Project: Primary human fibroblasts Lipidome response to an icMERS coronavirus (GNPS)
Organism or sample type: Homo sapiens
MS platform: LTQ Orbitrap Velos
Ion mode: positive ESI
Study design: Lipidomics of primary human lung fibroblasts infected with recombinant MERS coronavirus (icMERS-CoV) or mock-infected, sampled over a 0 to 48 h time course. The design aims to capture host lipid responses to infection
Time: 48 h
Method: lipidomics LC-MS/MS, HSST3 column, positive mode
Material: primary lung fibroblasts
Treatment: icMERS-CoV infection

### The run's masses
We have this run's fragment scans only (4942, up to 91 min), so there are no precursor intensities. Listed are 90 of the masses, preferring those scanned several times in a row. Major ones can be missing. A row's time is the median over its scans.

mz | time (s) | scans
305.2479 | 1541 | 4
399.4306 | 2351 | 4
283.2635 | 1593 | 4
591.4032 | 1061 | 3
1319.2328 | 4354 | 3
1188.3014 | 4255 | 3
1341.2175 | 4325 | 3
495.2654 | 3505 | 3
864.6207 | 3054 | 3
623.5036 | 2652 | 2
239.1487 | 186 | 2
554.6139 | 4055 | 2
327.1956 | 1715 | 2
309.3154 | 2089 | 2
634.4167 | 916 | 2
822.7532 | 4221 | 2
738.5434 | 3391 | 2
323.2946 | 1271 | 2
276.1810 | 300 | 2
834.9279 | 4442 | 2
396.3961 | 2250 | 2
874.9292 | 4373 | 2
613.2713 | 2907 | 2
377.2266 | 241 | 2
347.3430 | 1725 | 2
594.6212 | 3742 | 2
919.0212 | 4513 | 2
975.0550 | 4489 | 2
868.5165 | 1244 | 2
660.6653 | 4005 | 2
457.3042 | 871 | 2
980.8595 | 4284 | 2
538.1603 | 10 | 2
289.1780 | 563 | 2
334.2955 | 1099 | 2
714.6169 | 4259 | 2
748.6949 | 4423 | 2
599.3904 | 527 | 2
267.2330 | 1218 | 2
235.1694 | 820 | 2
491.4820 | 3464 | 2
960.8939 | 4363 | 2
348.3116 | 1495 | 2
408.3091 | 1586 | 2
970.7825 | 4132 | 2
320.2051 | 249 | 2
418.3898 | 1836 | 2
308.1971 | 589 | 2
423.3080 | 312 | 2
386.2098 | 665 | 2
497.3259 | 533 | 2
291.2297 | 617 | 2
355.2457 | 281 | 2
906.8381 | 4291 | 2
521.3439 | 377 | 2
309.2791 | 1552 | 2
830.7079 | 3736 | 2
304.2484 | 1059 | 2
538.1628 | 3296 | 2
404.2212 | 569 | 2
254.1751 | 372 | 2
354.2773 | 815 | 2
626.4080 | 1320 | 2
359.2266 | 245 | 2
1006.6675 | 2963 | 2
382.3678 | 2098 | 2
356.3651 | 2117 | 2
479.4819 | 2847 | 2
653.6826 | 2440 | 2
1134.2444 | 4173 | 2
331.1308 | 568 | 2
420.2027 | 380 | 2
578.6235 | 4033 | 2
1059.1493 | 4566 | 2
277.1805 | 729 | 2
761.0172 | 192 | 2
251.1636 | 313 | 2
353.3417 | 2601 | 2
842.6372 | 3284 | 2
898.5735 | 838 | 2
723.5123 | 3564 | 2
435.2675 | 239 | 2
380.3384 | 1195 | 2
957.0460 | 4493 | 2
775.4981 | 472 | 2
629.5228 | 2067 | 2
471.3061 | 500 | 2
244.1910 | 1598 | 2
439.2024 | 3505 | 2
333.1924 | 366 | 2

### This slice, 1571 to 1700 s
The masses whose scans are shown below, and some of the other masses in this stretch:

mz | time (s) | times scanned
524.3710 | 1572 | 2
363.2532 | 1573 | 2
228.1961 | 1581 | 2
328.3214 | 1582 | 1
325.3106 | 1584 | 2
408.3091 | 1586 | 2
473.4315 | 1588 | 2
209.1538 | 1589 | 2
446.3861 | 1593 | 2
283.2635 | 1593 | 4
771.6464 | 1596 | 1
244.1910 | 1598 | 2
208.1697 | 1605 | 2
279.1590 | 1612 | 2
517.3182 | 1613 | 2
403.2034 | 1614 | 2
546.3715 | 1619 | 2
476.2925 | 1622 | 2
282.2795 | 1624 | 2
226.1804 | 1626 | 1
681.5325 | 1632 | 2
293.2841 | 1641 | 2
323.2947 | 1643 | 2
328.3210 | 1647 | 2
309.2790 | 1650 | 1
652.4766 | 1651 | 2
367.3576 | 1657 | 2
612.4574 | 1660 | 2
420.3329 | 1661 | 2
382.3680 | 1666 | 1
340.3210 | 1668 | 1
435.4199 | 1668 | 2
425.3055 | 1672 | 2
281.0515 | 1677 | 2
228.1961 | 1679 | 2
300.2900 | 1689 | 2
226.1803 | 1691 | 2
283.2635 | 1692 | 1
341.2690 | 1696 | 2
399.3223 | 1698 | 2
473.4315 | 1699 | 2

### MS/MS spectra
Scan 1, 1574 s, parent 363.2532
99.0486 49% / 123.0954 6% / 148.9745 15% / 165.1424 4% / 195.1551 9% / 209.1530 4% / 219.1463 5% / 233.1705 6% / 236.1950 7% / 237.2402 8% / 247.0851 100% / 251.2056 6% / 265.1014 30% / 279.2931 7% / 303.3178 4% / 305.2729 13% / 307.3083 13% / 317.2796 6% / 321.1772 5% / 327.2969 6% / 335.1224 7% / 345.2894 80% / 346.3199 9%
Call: The ion is C22H35O4+. A better scan would help confirm this. Much of the strong signal is not assigned to this ion.

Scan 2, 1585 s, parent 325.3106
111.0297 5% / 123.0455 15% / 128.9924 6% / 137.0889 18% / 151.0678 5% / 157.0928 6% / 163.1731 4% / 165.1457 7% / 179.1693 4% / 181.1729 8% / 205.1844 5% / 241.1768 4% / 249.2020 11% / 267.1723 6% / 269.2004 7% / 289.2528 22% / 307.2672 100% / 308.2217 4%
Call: Tentative composition C21H41O2+. A better scan would help confirm this. Much of the strong signal is not assigned to this ion.

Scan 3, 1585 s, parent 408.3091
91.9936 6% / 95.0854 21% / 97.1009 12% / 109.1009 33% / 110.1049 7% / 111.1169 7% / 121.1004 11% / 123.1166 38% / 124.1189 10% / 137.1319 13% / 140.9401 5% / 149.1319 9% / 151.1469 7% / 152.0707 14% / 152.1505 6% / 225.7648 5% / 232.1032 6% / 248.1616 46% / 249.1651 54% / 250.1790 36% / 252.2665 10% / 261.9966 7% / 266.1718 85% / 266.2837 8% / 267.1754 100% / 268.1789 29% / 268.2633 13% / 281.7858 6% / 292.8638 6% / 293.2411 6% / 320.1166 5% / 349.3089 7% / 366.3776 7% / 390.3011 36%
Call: Tentative composition C24H42NO4+. A better scan would help confirm this.

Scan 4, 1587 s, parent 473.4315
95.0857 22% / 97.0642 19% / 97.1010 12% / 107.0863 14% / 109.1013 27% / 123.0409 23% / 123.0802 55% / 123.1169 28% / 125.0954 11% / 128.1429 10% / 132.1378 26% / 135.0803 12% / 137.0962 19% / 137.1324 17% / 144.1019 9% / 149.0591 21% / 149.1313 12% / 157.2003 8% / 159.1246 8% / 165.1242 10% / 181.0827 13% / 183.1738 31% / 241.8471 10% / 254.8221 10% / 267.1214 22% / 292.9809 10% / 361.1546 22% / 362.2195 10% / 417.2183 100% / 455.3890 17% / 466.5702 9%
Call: Fragments with one fitting formula: 137.1324 C10H17+, 132.1378 C7H18NO+, 123.1169 C9H15+, 109.1013 C8H13+, 95.0857 C7H11+. No formula scored well. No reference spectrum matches.

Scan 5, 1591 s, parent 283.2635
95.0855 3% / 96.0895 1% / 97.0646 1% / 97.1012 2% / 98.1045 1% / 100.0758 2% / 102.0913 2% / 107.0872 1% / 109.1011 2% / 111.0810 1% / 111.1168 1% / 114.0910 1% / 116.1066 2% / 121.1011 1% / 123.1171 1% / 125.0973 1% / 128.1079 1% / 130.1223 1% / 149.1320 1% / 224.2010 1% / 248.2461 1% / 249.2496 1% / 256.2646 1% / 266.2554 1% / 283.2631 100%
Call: Tentative composition C18H35O2+.

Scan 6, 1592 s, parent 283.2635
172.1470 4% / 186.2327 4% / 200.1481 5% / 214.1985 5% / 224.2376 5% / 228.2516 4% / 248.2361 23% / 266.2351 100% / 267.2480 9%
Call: The ion is C18H35O2+. A better scan would help confirm this.

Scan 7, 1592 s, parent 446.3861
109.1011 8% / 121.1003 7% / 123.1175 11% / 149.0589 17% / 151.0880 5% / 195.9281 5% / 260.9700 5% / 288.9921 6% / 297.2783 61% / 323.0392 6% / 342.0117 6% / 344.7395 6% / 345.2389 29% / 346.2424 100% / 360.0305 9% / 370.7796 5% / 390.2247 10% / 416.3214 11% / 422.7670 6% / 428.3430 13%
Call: Fragments with one fitting formula: 123.1175 C9H15+, 109.1011 C8H13+. No formula scored well. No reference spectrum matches.

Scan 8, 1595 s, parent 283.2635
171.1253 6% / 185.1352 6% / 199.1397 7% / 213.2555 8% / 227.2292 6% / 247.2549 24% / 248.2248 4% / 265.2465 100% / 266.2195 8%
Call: Tentative composition C18H35O2+. Much of the strong signal is not assigned to this ion.

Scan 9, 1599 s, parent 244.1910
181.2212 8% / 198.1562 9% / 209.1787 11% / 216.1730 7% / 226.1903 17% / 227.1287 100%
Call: The ion is C13H26NO3+. A better scan would help confirm this. Much of the strong signal is not assigned to this ion.

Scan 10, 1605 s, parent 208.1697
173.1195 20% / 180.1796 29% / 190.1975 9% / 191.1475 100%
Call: Tentative composition C13H22NO+. Much of the strong signal is not assigned to this ion.

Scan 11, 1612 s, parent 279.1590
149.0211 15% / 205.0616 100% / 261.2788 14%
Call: The ion is C16H23O4+. A better scan would help confirm this. Much of the strong signal is not assigned to this ion.

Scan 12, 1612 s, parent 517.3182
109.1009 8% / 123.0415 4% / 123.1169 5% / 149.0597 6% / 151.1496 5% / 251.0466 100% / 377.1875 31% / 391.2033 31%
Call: Fragments with one fitting formula: 123.1169 C9H15+, 109.1009 C8H13+. No formula scored well. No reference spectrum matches.

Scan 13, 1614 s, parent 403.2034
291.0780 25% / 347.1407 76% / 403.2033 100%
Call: Mass differences fit C4H8 to 347.1407. Tentative composition C23H32O4P+. Estimated probability 0.60.
Candidates for C23H31O4P [M+H]+, with the chance of each:
  Cc1cc2c(c(C(C)(C)C)c1)OP(=O)(O)Oc1c(cc(C)cc1C(C)(C)C)C2 (0.16)
  not listed (0.84)

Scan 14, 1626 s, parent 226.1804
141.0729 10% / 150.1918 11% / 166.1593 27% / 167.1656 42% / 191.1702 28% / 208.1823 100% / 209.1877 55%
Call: Mass differences fit C2H4O2 to 166.1593. Fragments with one fitting formula: 166.1593 C11H20N+. No formula scored well. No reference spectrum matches.

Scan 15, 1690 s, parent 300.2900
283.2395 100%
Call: The ion is C18H38NO2+. Much of the strong signal is not assigned to this ion.

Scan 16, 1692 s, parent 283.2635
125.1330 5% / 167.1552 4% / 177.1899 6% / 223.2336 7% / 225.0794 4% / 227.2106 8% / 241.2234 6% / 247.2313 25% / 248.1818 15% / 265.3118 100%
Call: Tentative composition C18H35O2+.

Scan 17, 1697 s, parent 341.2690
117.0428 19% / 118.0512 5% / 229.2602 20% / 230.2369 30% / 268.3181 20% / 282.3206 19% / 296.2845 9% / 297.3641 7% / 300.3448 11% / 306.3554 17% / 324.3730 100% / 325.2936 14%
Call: Tentative composition C20H37O4+. Another ion of the same compound would help confirm this. Much of the strong signal is not assigned to this ion.

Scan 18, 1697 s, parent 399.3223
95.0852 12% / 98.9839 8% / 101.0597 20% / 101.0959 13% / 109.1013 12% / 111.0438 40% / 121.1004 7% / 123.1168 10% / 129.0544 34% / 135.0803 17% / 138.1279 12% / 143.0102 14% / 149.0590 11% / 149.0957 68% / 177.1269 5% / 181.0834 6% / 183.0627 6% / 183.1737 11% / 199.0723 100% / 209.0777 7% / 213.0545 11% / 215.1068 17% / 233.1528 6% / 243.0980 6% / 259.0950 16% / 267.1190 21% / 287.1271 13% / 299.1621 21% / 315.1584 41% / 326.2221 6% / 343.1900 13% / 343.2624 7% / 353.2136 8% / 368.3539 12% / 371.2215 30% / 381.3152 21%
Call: Fragments with one fitting formula: 138.1279 C9H16N+, 123.1168 C9H15+, 121.1004 C9H13+, 109.1013 C8H13+, 95.0852 C7H11+. No formula scored well. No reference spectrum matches.

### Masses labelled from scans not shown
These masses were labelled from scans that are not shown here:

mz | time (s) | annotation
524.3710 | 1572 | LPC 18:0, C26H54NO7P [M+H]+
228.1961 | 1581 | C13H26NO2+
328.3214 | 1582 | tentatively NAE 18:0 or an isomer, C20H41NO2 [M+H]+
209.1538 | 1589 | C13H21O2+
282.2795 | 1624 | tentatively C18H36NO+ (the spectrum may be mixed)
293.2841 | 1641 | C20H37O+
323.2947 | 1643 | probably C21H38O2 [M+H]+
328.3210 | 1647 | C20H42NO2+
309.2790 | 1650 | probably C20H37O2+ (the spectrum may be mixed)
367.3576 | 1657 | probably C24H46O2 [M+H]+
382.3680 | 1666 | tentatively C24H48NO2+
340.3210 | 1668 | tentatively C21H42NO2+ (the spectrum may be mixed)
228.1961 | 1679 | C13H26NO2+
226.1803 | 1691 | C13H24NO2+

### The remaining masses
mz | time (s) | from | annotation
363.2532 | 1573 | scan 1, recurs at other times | probably C22H35O4+ (the spectrum may be mixed) (perhaps background, or a peak's tail)
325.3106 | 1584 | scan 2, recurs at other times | tentatively C21H41O2+ (the spectrum may be mixed) (perhaps background, or a peak's tail)
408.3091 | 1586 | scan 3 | tentatively C24H42NO4+
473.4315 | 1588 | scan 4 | unknown
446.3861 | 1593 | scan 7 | unknown
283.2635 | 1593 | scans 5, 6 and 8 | tentatively C18H35O2+
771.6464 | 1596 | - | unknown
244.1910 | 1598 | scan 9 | probably C13H26NO3+ (the spectrum may be mixed)
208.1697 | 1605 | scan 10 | tentatively C13H22NO+ (the spectrum may be mixed)
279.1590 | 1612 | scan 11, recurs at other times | probably C16H23O4+ (the spectrum may be mixed) (perhaps background, or a peak's tail)
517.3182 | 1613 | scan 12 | unknown
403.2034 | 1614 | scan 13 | tentatively C23H32O4P+
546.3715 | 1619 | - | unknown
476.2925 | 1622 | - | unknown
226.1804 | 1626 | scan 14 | unknown
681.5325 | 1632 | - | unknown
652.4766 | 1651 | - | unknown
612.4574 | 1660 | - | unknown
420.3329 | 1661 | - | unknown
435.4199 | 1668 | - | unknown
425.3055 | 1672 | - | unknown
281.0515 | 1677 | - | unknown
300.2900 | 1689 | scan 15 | probably C18H38NO2+ (the spectrum may be mixed)
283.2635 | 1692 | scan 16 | tentatively C18H35O2+
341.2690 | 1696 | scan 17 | tentatively C20H37O4+ (the spectrum may be mixed)
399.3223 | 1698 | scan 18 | unknown
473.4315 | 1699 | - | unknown